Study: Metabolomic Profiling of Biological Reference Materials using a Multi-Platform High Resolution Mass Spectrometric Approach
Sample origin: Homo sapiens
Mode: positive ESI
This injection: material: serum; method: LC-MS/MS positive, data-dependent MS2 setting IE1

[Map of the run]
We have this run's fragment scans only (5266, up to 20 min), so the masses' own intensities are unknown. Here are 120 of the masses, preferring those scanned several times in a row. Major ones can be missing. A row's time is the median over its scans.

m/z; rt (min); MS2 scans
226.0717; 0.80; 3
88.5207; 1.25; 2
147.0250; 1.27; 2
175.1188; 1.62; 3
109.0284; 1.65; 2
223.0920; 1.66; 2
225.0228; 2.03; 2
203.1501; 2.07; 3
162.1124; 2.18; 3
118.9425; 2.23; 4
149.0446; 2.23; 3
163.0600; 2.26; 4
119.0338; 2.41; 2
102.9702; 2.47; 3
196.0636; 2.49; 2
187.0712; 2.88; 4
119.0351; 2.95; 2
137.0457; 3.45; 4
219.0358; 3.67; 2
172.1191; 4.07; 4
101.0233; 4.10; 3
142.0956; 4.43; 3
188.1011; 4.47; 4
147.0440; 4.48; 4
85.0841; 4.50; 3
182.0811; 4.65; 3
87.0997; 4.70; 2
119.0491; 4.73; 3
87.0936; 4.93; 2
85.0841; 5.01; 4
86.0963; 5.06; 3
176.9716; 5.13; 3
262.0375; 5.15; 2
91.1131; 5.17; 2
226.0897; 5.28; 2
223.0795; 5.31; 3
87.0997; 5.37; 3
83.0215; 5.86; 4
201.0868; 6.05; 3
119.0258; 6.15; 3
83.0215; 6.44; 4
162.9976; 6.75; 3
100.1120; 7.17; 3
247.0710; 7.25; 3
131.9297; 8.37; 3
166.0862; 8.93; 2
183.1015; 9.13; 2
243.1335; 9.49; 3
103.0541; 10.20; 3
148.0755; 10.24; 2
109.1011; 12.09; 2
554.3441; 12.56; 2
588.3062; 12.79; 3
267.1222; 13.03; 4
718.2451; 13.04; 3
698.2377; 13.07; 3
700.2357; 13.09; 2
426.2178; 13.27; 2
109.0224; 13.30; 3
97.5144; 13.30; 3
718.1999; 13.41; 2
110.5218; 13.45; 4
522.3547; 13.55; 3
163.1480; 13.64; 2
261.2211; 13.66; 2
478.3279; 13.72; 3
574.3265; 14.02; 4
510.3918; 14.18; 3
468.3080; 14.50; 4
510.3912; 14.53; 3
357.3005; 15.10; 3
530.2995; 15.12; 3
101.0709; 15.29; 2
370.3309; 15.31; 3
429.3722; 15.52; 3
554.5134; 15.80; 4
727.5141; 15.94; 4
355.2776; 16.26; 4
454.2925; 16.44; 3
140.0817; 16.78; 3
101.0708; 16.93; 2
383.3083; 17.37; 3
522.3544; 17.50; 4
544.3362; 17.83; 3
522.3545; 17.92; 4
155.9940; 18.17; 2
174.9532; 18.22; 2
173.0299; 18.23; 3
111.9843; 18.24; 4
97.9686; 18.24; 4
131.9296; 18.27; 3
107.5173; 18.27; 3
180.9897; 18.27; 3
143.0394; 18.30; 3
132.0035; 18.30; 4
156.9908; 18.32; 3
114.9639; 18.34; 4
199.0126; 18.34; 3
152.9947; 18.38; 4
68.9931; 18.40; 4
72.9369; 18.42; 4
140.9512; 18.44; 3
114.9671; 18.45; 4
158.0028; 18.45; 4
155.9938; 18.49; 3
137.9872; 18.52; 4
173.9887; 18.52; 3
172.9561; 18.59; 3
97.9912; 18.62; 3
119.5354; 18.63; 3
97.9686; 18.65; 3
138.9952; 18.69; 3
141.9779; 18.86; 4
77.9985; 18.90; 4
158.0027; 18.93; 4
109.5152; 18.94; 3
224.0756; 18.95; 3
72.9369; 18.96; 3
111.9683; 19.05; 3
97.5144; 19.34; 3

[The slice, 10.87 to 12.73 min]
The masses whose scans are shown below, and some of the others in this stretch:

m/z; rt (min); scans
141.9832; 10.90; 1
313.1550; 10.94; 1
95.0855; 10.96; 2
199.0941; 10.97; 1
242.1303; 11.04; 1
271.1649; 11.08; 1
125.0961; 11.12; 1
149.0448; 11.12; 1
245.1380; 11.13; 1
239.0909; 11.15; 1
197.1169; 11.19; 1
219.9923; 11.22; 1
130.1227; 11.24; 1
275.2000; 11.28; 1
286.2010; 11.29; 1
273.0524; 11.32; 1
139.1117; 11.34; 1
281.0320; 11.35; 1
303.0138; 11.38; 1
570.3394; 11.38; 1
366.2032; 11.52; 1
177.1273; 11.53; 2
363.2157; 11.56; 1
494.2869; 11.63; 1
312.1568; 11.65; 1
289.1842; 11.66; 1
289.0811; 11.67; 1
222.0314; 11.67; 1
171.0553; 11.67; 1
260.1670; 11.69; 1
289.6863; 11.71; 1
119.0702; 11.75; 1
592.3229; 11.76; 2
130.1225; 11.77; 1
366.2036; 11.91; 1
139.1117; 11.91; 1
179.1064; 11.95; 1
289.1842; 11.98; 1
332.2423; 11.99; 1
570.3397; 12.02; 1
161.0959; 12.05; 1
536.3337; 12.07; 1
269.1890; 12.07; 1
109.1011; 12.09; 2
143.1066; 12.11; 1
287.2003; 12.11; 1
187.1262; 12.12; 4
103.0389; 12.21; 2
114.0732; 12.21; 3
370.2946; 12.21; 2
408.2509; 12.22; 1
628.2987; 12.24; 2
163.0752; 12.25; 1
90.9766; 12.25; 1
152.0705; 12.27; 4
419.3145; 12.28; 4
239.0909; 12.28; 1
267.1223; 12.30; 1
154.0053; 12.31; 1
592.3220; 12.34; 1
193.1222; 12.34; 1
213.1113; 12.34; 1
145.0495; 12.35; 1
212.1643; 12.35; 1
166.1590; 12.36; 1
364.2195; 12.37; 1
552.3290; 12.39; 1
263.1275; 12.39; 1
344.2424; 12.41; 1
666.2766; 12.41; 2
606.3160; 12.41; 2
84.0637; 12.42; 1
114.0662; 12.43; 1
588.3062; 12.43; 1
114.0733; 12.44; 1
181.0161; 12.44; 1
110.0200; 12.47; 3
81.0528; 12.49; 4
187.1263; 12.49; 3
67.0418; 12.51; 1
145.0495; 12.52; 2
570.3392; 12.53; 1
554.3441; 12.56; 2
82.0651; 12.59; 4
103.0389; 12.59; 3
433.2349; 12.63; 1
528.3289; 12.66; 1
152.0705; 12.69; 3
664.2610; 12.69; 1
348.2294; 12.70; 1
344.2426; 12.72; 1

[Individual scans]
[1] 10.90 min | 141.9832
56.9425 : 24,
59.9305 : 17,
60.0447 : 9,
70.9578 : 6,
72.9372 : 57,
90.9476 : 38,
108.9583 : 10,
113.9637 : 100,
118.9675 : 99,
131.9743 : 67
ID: Likely inorganic or metal-containing ion.

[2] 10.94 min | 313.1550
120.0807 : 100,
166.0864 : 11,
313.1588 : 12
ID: Phe-Phe, NC(Cc1ccccc1)C(=O)NC(Cc1ccccc1)C(=O)O or a close isomer (C18H20N2O3, [M+H]+). Class: Carboxylic acids and derivatives.

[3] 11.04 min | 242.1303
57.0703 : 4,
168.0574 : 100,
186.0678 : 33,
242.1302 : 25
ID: Best structure, with high confidence: threo-Dihydrobupropion, CC(NC(C)(C)C)C(O)c1cccc(Cl)c1 (C13H20ClNO, [M+H]+). Class: Benzene and substituted derivatives.
Structure candidates for C13H20ClNO [M+H]+, most likely first: threo-Dihydrobupropion, CC(NC(C)(C)C)C(O)c1cccc(Cl)c1 0.97; not listed 0.03

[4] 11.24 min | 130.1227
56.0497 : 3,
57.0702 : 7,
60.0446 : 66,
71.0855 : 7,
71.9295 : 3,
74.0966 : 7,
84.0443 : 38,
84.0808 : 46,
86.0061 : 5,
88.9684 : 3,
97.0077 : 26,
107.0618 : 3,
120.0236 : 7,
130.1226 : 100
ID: Ion C7H16NO+, likely [M+H]+ of C7H15NO; structure open.
Structure candidates for C7H15NO [M+H]+, most likely first: N-(2-methylbutyl)acetamide, CCC(C)CNC(C)=O 0.11; N-pentylacetamide, CCCCCNC(C)=O 0.09; N-(3-Methylbutyl)acetamide, CC(=O)NCCC(C)C 0.07; not listed 0.73

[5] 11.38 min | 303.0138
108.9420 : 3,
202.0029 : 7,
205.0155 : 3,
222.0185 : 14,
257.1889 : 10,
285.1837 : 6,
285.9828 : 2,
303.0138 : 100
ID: Ion formula C12H9ClN2NaO4+; adduct and structure open. This ion alone may not settle the call.

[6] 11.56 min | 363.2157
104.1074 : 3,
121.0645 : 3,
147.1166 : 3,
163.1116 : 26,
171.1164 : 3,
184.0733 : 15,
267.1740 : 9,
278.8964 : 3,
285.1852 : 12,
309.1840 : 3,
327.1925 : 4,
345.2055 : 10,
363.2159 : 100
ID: C21H31O5+ fits the precursor's mass; [M+H]+ of C21H30O5. Structure not assigned.

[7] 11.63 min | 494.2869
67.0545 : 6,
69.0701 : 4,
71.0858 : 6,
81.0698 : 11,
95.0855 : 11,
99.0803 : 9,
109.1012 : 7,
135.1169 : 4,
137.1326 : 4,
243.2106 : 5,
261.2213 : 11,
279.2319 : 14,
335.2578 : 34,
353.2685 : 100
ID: Ion formula C23H45NO8P+; adduct and structure open. Class: Glycerophospholipids.

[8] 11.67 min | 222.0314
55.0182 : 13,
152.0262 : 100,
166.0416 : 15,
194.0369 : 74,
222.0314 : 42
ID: Ion C11H9ClNO2+, likely [M+H]+ of C11H8ClNO2; structure open.
Structure candidates for C11H8ClNO2 [M+H]+, most likely first: 4-[(2-chlorophenyl)methylidene]-2-methyl-1,3-oxazol-5-one, CC1=NC(=Cc2ccccc2Cl)C(=O)O1 0.22; 4-[(3-chlorophenyl)methylidene]-2-methyl-1,3-oxazol-5-one, CC1=NC(=Cc2cccc(Cl)c2)C(=O)O1 0.21; 4-(4-chlorophenyl)-2-methyl-1,3-oxazole-5-carbaldehyde, Cc1nc(-c2ccc(Cl)cc2)c(C=O)o1 0.11; 4-[(4-chlorophenyl)methylidene]-2-methyl-1,3-oxazol-5-one, CC1=NC(=Cc2ccc(Cl)cc2)C(=O)O1 0.04; not listed 0.42

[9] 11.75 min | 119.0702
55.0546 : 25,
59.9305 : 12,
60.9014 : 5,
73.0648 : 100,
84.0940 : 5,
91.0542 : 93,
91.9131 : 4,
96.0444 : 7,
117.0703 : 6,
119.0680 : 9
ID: Ion C5H11O3+, likely [M+H]+ of C5H10O3; structure open.
Structure candidates for C5H10O3 [M+H]+, most likely first: 2-Hydroxy-3-methylbutyric acid, CC(C)C(O)C(=O)O 0.36; CCCC(O)C(=O)O 0.15; 2-hydroxy-2-methylbutyric acid, CCC(C)(O)C(=O)O 0.08; 3-hydroxy-2,2-dimethylpropanoic acid, CC(C)(CO)C(=O)O 0.04; not listed 0.37

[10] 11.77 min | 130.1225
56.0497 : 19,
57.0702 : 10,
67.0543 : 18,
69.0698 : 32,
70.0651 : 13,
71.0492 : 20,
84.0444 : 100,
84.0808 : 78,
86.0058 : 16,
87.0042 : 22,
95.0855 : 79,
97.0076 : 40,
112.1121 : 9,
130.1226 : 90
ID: Losses from the precursor: H2O + NH3 to 95.0855, C2H6O to 84.0808, C3H9N to 71.0492. Ion formula C7H16NO+; adduct and structure open.

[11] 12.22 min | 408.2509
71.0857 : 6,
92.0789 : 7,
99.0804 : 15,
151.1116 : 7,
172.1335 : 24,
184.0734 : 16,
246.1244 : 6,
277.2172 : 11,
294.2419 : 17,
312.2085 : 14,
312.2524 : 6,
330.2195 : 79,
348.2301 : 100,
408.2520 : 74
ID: Ion formula C21H39KNO4+; adduct and structure open. This ion alone may not settle the call.

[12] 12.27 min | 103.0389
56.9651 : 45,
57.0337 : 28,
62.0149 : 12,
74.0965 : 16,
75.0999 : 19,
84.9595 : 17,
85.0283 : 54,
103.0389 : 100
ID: Losses from the precursor: H2O to 85.0283, CH2O2 to 57.0337. Ion C4H7O3+, likely [M+H]+ of C4H6O3; structure open.

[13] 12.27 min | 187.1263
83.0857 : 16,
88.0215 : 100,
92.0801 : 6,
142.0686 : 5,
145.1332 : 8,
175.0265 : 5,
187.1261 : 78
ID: [M+H]+ of C9H18N2S, probably 3-cyclohexyl-1,1-dimethylthiourea, CN(C)C(=S)NC1CCCCC1.
Structure candidates for C9H18N2S [M+H]+, most likely first: 3-cyclohexyl-1,1-dimethylthiourea, CN(C)C(=S)NC1CCCCC1 0.75; not listed 0.25

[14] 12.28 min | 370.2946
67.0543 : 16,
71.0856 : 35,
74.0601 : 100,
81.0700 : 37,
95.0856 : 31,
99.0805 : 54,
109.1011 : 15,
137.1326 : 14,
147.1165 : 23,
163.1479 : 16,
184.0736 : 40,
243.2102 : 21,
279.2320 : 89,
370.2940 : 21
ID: Formula only (level 4): ion C21H40NO4+; adduct uncertain.

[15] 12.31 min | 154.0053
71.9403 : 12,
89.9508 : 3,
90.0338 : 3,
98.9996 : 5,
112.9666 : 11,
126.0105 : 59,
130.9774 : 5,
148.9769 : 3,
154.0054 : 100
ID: Ion formula C7H5ClNO+; adduct and structure open.
Structure candidates for C7H6ClNO2 [M+H-H2O]+, most likely first: 2-amino-5-chlorobenzoic acid, Nc1ccc(Cl)cc1C(=O)O 0.13; 2-Amino-4-chlorobenzoic acid, Nc1cc(Cl)ccc1C(=O)O 0.05; 2-Amino-3-chlorobenzoic acid, Nc1c(Cl)cccc1C(=O)O 0.03; not listed 0.79

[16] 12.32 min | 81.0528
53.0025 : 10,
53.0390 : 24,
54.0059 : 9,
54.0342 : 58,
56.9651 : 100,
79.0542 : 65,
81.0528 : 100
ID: Not annotated.

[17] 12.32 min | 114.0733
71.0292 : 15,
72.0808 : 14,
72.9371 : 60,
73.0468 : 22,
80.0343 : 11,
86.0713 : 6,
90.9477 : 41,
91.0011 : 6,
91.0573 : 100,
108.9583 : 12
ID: Unknown.

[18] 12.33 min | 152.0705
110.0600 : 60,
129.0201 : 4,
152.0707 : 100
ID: Losses from the precursor: C2H2O to 110.0600. [M+H]+ of C8H9NO2, probably Acetaminophen, CC(=O)Nc1ccc(O)cc1.
Structure candidates for C8H9NO2 [M+H]+, most likely first: Acetaminophen, CC(=O)Nc1ccc(O)cc1 0.70; not listed 0.30

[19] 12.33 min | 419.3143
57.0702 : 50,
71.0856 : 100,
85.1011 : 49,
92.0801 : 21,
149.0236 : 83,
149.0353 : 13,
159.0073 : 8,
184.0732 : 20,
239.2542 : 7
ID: Ion C26H43O4+, likely [M+H]+ of C26H42O4; structure open.

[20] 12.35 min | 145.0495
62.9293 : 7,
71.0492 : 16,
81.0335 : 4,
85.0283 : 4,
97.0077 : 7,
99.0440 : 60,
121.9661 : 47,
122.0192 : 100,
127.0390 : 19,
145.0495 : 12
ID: Losses from the precursor: H2O to 127.0390, CH2O2 to 99.0440, C2H2O3 to 71.0492. Ion formula C6H9O4+; adduct and structure open. May be an in-source fragment. Much of the strong signal is not assigned to this ion.

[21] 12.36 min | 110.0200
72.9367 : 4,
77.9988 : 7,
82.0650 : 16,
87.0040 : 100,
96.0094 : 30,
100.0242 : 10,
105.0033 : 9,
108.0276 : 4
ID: Likely inorganic or metal-containing ion.

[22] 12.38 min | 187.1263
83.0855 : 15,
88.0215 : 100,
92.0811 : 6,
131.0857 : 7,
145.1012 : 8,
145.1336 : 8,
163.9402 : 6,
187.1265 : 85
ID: [M+H]+ of C9H18N2S, probably 3-cyclohexyl-1,1-dimethylthiourea, CN(C)C(=S)NC1CCCCC1.
Structure candidates for C9H18N2S [M+H]+, most likely first: 3-cyclohexyl-1,1-dimethylthiourea, CN(C)C(=S)NC1CCCCC1 0.74; not listed 0.26

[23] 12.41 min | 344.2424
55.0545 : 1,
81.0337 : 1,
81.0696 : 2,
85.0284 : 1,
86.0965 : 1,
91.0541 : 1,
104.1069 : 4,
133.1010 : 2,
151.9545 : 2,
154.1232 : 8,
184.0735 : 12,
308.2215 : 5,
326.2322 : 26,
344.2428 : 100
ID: Losses from the precursor: H2O to 326.2322, 2 H2O to 308.2215. Small ions: 133.1010 C10H13+, 104.1069 C5H14NO+, 86.0965 C5H12N+, 81.0696 C6H9+, 81.0337 C5H5O+.

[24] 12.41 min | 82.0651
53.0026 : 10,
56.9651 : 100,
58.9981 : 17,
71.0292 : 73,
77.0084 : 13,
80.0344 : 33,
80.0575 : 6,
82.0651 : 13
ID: Ion formula C5H8N+; adduct and structure open. This ion alone may not settle the call. Much of the strong signal is not assigned to this ion.

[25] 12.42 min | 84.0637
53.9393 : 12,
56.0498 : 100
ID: Best ion formula, uncertain: C4H7N2+. The selected precursor is its M+1 isotope peak.

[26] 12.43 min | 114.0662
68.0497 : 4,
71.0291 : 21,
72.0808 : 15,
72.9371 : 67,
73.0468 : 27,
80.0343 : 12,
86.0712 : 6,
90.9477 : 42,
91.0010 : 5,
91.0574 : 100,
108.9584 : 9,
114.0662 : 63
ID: Best ion formula, uncertain: C4H8N3O+. This spectrum alone may not be enough to confirm it. Much of the strong signal is not assigned to this ion.

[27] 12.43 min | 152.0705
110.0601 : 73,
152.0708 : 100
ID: Losses from the precursor: C2H2O to 110.0601. Ion C8H10NO2+, likely [M+H]+ of C8H9NO2; structure open.
Structure candidates for C8H9NO2 [M+H]+, most likely first: Acetaminophen, CC(=O)Nc1ccc(O)cc1 0.27; not listed 0.73

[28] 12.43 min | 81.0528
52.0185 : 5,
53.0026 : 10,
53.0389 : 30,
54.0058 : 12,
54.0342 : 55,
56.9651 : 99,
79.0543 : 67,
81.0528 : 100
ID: Unknown.

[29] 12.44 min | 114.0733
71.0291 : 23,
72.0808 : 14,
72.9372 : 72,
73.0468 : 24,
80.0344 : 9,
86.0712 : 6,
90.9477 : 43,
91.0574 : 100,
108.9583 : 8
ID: Unassigned.

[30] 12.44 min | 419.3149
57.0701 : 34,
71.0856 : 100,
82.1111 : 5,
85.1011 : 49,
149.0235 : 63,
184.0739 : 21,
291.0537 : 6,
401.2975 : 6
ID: Ion C26H43O4+, likely [M+H]+ of C26H42O4; structure open.

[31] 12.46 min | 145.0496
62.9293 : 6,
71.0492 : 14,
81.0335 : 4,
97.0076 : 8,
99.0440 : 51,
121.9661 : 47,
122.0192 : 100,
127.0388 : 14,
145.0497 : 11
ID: Losses from the precursor: H2O to 127.0388, CH2O2 to 99.0440, C2H2O3 to 71.0492. Ion formula C6H9O4+; adduct and structure open. May be an in-source fragment. Much of the strong signal is not assigned to this ion.

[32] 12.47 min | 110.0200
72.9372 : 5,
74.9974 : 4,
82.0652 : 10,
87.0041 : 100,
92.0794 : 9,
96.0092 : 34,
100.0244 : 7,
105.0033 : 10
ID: Likely inorganic or metal-containing ion.

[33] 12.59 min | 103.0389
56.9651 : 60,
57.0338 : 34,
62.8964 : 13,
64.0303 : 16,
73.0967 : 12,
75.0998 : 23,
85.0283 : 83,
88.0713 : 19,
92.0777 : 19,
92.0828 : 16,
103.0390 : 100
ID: Losses from the precursor: H2O to 85.0283, CH2O2 to 57.0338. Ion C4H7O3+, likely [M+H]+ of C4H6O3; structure open.

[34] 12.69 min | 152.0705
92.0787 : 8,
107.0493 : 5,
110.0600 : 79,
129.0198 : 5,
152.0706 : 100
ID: Ion C8H10NO2+, likely [M+H]+ of C8H9NO2; structure open.
Structure candidates for C8H9NO2 [M+H]+, most likely first: 3-Acetamidophenol, CC(=O)Nc1cccc(O)c1 0.27; Acetaminophen, CC(=O)Nc1ccc(O)cc1 0.03; not listed 0.70

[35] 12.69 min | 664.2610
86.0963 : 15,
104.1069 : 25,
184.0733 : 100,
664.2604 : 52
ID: Small ions: 104.1069 C5H14NO+, 86.0963 C5H12N+. Often a marker: 104.1069 (choline); isomers are possible.

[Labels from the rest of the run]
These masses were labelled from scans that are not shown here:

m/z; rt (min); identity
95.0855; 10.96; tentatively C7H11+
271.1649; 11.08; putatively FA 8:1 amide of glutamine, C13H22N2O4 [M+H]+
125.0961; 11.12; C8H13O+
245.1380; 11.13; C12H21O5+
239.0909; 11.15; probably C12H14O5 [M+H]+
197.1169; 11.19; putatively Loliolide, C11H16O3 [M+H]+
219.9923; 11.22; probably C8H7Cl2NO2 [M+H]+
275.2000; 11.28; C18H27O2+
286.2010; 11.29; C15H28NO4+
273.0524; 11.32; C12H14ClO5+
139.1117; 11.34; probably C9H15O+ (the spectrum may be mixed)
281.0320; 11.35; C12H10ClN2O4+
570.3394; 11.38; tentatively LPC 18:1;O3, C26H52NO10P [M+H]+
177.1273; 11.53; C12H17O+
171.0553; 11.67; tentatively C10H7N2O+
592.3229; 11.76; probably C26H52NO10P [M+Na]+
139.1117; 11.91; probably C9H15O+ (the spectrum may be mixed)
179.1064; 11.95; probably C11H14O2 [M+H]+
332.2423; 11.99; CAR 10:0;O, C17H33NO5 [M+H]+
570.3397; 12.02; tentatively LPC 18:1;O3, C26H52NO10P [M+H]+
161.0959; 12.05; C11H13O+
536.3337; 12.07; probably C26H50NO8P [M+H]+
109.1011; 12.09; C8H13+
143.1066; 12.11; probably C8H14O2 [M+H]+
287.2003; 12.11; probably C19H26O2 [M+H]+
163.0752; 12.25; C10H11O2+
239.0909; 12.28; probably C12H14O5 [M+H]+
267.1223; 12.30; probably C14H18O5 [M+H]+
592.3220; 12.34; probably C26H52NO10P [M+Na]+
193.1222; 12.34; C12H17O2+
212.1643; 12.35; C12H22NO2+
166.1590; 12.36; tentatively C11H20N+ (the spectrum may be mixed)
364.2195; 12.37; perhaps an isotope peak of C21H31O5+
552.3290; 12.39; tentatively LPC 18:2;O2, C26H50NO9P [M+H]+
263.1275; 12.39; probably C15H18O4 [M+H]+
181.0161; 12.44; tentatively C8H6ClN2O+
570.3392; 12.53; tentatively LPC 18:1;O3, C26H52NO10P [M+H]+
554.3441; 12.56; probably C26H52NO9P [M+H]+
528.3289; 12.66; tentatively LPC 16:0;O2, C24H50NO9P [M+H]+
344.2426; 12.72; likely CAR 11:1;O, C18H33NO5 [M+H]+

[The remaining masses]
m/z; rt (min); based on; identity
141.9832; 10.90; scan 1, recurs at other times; probably an inorganic or metal-containing ion (perhaps background, or a peak's tail)
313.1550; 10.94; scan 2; Phe-Phe or an isomer, C18H20N2O3 [M+H]+
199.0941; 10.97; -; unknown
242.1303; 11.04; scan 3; threo-Dihydrobupropion, C13H20ClNO [M+H]+
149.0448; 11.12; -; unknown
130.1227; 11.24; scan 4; probably C7H15NO [M+H]+
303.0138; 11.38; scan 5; probably C12H9ClN2NaO4+
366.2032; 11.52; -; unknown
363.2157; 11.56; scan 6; probably C21H30O5 [M+H]+
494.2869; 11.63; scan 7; C23H45NO8P+
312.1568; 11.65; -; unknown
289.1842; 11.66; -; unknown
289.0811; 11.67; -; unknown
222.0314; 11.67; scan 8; probably C11H8ClNO2 [M+H]+
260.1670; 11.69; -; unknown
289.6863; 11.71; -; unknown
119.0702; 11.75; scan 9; probably C5H10O3 [M+H]+
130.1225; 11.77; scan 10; C7H16NO+
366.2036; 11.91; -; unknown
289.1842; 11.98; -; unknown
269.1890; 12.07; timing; probably [M+H-H2O]+ of the molecule that gives 287.2003 (C19H26O2)
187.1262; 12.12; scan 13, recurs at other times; likely 3-cyclohexyl-1,1-dimethylthiourea, C9H18N2S [M+H]+ (perhaps background, or a peak's tail)
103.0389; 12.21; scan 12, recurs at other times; probably C4H6O3 [M+H]+ (perhaps background, or a peak's tail)
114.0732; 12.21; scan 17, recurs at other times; unknown (perhaps background, or a peak's tail)
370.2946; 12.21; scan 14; C21H40NO4+
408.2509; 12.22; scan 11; probably C21H39KNO4+
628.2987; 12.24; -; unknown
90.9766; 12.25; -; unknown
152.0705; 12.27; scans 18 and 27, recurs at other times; likely Acetaminophen, C8H9NO2 [M+H]+ (perhaps background, or a peak's tail)
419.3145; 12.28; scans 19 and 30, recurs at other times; probably C26H42O4 [M+H]+ (perhaps background, or a peak's tail)
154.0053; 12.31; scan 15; C7H5ClNO+
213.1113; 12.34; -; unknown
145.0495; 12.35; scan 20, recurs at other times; probably C6H9O4+ (the spectrum may be mixed) (perhaps background, or a peak's tail)
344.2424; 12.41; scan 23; unknown
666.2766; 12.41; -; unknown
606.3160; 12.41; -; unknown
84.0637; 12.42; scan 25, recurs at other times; perhaps an isotope peak of C4H7N2+ (perhaps background, or a peak's tail)
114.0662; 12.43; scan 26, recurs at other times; tentatively C4H8N3O+ (the spectrum may be mixed) (perhaps background, or a peak's tail)
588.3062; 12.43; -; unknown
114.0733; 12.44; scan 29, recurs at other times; unknown (perhaps background, or a peak's tail)
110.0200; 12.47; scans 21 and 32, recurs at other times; probably an inorganic or metal-containing ion (perhaps background, or a peak's tail)
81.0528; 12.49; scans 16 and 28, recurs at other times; unknown (perhaps background, or a peak's tail)
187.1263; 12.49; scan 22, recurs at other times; likely 3-cyclohexyl-1,1-dimethylthiourea, C9H18N2S [M+H]+ (perhaps background, or a peak's tail)
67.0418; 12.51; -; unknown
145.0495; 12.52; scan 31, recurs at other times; probably C6H9O4+ (the spectrum may be mixed) (perhaps background, or a peak's tail)
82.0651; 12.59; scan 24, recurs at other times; probably C5H8N+ (the spectrum may be mixed) (perhaps background, or a peak's tail)
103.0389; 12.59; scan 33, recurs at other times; probably C4H6O3 [M+H]+ (perhaps background, or a peak's tail)
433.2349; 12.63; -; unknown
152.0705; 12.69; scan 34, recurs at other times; probably C8H9NO2 [M+H]+ (perhaps background, or a peak's tail)
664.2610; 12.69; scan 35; unknown
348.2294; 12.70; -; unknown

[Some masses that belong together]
- At 12.11 min, 2 masses probably come from one molecule, C19H26O2: 287.2003 [M+H]+ and 269.1890 [M+H-H2O]+.